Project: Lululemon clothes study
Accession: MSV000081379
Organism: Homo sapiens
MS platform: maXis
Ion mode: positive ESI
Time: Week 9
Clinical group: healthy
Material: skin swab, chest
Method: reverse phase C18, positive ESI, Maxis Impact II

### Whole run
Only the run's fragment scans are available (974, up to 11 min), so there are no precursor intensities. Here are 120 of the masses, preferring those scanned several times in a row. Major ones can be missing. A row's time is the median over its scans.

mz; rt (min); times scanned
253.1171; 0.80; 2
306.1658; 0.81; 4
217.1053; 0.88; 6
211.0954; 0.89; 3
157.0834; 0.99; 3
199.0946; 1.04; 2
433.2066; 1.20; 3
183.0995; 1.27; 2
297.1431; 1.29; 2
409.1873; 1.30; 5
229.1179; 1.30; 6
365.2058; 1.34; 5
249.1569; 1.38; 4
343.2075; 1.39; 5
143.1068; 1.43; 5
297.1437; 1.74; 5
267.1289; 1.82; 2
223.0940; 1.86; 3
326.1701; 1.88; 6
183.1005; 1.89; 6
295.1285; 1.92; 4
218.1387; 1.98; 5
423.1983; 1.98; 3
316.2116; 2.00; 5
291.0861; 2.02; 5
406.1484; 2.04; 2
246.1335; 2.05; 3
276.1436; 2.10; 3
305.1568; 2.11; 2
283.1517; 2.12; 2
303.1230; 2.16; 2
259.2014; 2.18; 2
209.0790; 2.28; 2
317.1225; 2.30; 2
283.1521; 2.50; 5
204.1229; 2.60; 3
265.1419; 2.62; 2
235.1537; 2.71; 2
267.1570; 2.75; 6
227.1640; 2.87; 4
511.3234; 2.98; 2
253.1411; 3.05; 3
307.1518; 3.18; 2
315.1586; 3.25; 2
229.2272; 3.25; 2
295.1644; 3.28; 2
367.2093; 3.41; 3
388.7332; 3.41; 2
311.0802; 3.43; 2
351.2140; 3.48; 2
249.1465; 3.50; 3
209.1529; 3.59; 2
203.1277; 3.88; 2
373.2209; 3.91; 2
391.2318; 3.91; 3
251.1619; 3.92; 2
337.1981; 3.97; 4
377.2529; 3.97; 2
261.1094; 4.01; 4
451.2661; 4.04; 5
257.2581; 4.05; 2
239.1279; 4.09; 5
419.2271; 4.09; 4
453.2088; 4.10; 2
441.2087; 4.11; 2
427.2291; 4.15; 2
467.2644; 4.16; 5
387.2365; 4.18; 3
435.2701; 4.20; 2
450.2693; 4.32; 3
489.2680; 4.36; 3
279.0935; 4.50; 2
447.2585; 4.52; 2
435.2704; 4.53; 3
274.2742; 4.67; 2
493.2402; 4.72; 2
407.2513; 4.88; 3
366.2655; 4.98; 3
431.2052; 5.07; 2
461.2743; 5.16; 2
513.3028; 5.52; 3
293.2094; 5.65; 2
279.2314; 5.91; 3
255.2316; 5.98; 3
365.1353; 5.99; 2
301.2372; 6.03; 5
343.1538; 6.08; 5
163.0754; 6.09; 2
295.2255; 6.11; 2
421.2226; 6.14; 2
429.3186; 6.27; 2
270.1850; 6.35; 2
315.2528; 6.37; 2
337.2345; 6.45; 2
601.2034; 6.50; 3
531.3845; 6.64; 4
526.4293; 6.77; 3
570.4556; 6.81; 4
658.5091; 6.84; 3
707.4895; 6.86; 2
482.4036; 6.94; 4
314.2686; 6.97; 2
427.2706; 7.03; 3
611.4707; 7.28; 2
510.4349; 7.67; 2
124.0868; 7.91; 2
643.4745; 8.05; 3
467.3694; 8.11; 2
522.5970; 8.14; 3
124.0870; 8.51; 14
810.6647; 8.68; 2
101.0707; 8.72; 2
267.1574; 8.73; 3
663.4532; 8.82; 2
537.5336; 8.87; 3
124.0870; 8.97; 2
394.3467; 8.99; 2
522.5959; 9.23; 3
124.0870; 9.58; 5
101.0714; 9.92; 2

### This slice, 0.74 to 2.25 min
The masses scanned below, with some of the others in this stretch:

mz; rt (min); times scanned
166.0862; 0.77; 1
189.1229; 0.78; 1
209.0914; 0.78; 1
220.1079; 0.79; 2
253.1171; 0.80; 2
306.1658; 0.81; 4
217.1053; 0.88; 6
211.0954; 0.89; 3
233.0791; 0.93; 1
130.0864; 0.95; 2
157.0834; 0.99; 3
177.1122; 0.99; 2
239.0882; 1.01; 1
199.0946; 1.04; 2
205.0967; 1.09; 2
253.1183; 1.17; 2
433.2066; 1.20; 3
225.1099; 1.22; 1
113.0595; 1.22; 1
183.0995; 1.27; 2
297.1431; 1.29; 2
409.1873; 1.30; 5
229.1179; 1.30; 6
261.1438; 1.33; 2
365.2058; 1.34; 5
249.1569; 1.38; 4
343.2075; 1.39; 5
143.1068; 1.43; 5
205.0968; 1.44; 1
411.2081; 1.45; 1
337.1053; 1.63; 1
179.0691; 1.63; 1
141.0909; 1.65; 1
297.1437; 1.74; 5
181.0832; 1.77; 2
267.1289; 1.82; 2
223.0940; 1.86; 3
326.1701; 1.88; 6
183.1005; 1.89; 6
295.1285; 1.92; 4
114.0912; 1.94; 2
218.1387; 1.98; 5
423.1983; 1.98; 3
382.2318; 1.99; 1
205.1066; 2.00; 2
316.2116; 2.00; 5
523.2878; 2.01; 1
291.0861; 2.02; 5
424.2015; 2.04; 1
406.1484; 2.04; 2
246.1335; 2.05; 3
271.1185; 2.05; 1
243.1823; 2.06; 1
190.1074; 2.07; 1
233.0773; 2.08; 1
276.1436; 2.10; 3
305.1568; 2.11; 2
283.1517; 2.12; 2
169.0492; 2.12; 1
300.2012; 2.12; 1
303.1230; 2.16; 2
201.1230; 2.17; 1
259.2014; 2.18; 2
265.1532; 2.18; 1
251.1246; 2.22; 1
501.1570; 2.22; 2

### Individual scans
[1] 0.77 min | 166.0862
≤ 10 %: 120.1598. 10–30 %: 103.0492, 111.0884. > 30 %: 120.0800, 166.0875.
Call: Ion C9H12NO2+, likely [M+H]+ of C9H11NO2; structure open. (p = 0.92).
Possible structures for C9H11NO2 [M+H]+ (probability):
  Phenylalanine, NC(Cc1ccccc1)C(=O)O (0.34)
  none of these (0.66)
Peak formulas, by exact mass:
  166.0875: C9H12NO2+ precursor
  120.0800: C8H10N+ (loss of CH2O2)

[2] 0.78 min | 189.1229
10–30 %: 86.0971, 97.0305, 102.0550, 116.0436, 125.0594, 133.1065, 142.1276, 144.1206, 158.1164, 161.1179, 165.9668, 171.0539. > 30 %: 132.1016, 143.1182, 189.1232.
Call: Ion C8H17N2O3+, likely [M+H]+ of C8H16N2O3; structure open. (p = 0.97). Likely class: Carboxylic acids and derivatives.
Possible structures for C8H16N2O3 [M+H]+ (probability):
  Gly-Leu, CC(C)CC(NC(=O)CN)C(=O)O (0.43)
  Gly-Ile, CCC(C)C(NC(=O)CN)C(=O)O (0.07)
  H-Gly-NLE-OH, CCCCC(NC(=O)CN)C(=O)O (0.06)
  none of these (0.44)
Peak formulas, by exact mass:
  189.1232: C8H17N2O3+ precursor
  143.1182: C7H15N2O+ (loss of CH2O2)
  132.1016: C6H14NO2+ (loss of C2H3NO)
  125.0594: C7H9O2+
  102.0550: C4H8NO2+ (loss of C4H9NO)
  86.0971: C5H12N+

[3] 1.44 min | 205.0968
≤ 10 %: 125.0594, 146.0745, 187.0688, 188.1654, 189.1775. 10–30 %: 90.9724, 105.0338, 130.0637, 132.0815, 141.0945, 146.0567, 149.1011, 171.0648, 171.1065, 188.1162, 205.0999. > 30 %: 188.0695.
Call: Ion C11H13N2O2+, likely [M+H]+ of C11H12N2O2; structure open. (p = 0.94).
Possible structures for C11H12N2O2 [M+H]+ (probability):
  2-(1H-indol-3-ylmethylamino)acetic acid, O=C(O)CNCc1c[nH]c2ccccc12 (0.18)
  Tryptophan, NC(Cc1c[nH]c2ccccc12)C(=O)O (0.08)
  none of these (0.74)
Peak formulas, by exact mass:
  188.0695: C11H10NO2+ (loss of NH3)
  132.0815: C9H10N+ (loss of C2H3NO2)
  130.0637: C9H8N+ (loss of C2H5NO2)
  125.0594: C7H9O2+ (loss of C4H4N2)
  105.0338: C7H5O+

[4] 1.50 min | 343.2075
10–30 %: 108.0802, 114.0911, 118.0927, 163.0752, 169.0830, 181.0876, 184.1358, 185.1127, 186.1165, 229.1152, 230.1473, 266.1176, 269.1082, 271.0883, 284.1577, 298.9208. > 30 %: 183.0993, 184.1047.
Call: Composition C16H32NaO6+; not identified further. This scan alone may not settle the call. Much of the strong signal is not assigned to this ion.

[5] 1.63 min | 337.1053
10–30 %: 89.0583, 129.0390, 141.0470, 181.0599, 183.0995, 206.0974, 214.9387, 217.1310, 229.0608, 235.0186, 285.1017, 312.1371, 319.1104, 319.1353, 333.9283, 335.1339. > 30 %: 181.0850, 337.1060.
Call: Best ion formula, uncertain: C18H18NaO5+. This ion alone may not settle the call.

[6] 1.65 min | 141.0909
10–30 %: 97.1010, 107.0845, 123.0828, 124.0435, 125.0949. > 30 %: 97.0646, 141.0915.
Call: Best ion formula, uncertain: C8H13O2+.

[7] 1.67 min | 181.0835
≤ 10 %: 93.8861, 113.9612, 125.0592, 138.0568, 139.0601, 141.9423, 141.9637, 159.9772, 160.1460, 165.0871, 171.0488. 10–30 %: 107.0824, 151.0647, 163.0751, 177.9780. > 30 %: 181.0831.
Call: Composition C8H14NaO3+; not identified further. This ion alone may not settle the call.

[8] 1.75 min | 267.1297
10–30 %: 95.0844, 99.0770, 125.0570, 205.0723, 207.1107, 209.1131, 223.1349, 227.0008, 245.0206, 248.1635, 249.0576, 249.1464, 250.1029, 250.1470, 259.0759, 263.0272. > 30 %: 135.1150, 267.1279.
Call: Losses from the precursor: NH3 to 250.1029, C2H4O2 to 207.1107. Formula: undetermined. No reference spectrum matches.

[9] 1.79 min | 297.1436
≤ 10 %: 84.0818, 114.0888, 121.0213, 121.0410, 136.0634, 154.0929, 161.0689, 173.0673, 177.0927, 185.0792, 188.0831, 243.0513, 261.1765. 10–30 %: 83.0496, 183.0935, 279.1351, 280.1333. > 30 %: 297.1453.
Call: Best ion formula, uncertain: C12H22N2NaO5+. This scan alone may not settle the call.

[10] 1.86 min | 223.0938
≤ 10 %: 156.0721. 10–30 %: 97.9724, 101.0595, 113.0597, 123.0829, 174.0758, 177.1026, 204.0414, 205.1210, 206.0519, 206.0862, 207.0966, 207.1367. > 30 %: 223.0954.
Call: Best ion formula, uncertain: C10H16NaO4+. This scan alone may not settle the call.

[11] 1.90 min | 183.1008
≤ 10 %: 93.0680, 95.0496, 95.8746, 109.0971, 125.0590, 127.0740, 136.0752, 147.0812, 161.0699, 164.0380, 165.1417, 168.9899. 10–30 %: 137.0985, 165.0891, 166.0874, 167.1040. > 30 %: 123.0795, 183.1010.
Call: Ion C10H15O3+, likely [M+H]+ of C10H14O3; structure open.

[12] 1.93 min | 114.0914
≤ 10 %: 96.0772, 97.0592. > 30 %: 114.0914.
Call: Composition C6H12NO+; not identified further. This scan alone may not settle the call.

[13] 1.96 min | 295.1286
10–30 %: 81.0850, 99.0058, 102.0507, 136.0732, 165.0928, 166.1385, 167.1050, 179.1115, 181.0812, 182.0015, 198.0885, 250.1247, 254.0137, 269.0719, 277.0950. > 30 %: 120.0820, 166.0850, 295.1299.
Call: Composition C14H19N2O5+; not identified further. This scan alone may not settle the call.

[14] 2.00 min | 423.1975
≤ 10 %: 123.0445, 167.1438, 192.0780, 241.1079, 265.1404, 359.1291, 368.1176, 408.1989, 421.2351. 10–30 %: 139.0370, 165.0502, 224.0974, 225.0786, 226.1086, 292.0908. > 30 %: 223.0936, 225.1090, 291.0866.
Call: Best ion formula, uncertain: C20H32NaO8+. (p = 0.86).
Peak formulas, by exact mass:
  291.0866: C13H16NaO6+
  241.1079: C12H17O5+
  225.1090: C10H18NaO4+
  223.0936: C10H16NaO4+
  167.1438: C11H19O+
  139.0370: C5H8NaO3+
  123.0445: C7H7O2+

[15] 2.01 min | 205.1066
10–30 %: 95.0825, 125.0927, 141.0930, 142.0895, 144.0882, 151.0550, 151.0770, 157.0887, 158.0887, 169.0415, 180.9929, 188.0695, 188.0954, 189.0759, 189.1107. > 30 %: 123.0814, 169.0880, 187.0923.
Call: Best ion formula, uncertain: C9H17O5+.

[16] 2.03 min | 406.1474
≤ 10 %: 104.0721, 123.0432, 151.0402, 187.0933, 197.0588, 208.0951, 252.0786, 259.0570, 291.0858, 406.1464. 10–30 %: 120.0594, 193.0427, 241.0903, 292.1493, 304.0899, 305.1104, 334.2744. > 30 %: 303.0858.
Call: By mass alone: 104.0721 C4H10NO2+. Formula: undetermined. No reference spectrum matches.

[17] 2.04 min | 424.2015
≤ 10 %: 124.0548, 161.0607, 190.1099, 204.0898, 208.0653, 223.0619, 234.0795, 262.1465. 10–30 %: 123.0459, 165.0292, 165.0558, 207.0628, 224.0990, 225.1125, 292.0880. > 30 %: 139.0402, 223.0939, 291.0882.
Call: Ion C20H32NaO8+, likely [M+Na]+ of C20H32O8; structure open. The selected precursor is its M+1 isotope peak. (p = 0.75)

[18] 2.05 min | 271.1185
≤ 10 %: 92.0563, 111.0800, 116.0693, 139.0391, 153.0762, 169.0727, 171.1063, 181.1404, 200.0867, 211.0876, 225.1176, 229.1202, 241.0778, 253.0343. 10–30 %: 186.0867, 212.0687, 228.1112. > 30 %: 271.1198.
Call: Losses from the precursor: HNCO to 228.1112. By mass alone: 116.0693 C5H10NO2+. Formula: undetermined. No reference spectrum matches.

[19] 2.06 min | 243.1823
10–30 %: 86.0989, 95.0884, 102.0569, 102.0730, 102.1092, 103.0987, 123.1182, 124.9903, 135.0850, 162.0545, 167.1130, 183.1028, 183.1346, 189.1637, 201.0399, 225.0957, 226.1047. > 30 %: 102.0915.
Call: By mass alone: 123.1182 C9H15+, 103.0987 C3H11N4+, 102.0569 C4H8NO2+. Formula: undetermined. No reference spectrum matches.

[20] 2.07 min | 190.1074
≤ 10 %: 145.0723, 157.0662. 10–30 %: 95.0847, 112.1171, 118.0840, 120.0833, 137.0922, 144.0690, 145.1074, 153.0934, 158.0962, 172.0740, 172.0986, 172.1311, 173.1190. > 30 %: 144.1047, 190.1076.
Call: Best ion formula, uncertain: C8H16NO4+.

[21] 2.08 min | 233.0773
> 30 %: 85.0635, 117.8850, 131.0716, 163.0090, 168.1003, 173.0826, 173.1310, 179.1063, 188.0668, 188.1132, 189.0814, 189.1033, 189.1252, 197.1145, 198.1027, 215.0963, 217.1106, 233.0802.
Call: Best ion formula, uncertain: C11H14NaO4+. This ion alone may not settle the call. Much of the strong signal is not assigned to this ion.

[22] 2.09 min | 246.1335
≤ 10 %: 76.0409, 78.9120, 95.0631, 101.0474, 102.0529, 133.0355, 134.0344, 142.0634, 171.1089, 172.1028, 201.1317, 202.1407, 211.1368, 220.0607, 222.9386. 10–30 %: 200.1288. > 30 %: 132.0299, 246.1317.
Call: Best ion formula, uncertain: C11H20NO5+. This scan alone may not settle the call. (p = 0.71).
Peak formulas, by exact mass:
  246.1317: C11H20NO5+ precursor
  200.1288: C10H18NO3+ (loss of CH2O2)
  142.0634: C10H8N+
  132.0299: C4H6NO4+
  76.0409: C2H6NO2+

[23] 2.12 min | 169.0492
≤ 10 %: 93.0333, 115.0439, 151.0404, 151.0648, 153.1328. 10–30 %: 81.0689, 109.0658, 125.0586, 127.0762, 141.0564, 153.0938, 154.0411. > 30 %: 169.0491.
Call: Best ion formula, uncertain: C8H9O4+. (p = 0.81).
Possible structures for C8H8O4 [M+H]+ (probability):
  methyl (6-oxocyclohexa-2,4-dien-1-yl) carbonate, COC(=O)OC1C=CC=CC1=O (0.12)
  2-hydroxy-5-methoxy-3-methylcyclohexa-2,5-diene-1,4-dione, COC1=CC(=O)C(O)=C(C)C1=O (0.09)
  none of these (0.79)
Peak formulas, by exact mass:
  169.0491: C8H9O4+ precursor
  151.0404: C8H7O3+ (loss of H2O)
  141.0564: C7H9O3+ (loss of CO)
  125.0586: C7H9O2+ (loss of CO2)
  93.0333: C6H5O+ (loss of C2H4O3)
  81.0689: C6H9+ (loss of C2O4)

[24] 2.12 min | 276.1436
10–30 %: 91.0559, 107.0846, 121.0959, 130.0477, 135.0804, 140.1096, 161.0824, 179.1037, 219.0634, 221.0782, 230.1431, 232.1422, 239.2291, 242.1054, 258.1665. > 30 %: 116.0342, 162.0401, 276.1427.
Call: Best ion formula, uncertain: C12H22NO6+. This scan alone may not settle the call.

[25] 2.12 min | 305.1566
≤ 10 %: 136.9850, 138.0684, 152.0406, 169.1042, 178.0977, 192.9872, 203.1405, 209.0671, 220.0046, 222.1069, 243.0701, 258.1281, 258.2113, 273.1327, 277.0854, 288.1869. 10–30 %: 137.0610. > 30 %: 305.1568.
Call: Best ion formula, uncertain: C12H26NaO7+. This ion alone may not settle the call.

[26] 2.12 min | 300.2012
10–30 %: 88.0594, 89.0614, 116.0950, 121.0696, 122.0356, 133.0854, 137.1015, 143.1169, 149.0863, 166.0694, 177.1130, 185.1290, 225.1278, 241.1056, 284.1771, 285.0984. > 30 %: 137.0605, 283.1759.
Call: Composition C12H30NO7+; not identified further. This scan alone may not settle the call.

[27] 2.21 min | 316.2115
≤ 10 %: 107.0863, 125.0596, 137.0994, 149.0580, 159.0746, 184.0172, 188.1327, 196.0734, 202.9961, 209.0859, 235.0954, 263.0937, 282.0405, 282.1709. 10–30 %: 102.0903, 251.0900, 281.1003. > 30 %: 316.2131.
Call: Best ion formula, uncertain: C16H30NO5+. This scan alone may not settle the call.

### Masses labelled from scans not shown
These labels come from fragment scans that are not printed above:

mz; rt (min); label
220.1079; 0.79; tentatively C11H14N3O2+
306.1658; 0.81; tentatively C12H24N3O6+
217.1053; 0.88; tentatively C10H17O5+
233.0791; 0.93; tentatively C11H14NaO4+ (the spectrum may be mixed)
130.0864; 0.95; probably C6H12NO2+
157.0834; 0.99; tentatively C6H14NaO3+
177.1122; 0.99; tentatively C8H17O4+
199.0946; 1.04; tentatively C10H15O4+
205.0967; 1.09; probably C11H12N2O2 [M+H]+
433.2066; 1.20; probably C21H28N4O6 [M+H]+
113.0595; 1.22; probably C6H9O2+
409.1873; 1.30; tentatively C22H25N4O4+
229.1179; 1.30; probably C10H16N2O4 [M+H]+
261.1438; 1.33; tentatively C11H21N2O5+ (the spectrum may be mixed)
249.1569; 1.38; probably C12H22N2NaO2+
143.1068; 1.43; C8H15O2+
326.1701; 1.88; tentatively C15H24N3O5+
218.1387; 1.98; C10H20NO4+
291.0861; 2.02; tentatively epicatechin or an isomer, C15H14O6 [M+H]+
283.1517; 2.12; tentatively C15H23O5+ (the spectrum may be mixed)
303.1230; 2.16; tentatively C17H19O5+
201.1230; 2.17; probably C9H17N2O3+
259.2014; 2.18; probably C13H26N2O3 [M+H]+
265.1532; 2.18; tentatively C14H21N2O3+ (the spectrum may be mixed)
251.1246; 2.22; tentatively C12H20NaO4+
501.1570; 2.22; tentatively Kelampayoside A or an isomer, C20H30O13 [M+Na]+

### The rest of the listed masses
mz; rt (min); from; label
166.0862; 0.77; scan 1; probably C9H11NO2 [M+H]+
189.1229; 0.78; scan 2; probably C8H16N2O3 [M+H]+
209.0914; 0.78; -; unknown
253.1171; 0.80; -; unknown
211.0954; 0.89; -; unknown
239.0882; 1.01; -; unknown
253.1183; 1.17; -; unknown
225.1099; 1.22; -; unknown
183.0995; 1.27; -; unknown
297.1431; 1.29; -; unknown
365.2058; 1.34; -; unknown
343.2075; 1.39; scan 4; probably C16H32NaO6+ (the spectrum may be mixed)
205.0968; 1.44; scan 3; probably C11H12N2O2 [M+H]+
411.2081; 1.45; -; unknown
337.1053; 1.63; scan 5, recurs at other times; tentatively C18H18NaO5+ (perhaps background, or a peak's tail)
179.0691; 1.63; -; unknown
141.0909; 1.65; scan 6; tentatively C8H13O2+
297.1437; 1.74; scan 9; tentatively C12H22N2NaO5+
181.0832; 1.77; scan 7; probably C8H14NaO3+
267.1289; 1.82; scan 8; unknown
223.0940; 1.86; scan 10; tentatively C10H16NaO4+
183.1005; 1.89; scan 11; probably C10H14O3 [M+H]+
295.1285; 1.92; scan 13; probably C14H19N2O5+
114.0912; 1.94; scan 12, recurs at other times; probably C6H12NO+ (perhaps background, or a peak's tail)
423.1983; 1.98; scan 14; tentatively C20H32NaO8+
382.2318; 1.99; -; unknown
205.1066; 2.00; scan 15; tentatively C9H17O5+
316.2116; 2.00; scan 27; tentatively C16H30NO5+
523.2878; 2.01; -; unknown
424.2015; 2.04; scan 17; perhaps an isotope peak of C20H32NaO8+
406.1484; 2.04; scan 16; unknown
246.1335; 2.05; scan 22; tentatively C11H20NO5+
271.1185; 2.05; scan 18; unknown
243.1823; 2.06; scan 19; unknown
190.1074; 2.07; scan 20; tentatively C8H16NO4+
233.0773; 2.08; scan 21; tentatively C11H14NaO4+ (the spectrum may be mixed)
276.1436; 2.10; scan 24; tentatively C12H22NO6+
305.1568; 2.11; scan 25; tentatively C12H26NaO7+
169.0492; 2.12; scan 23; tentatively C8H9O4+
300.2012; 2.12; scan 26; probably C12H30NO7+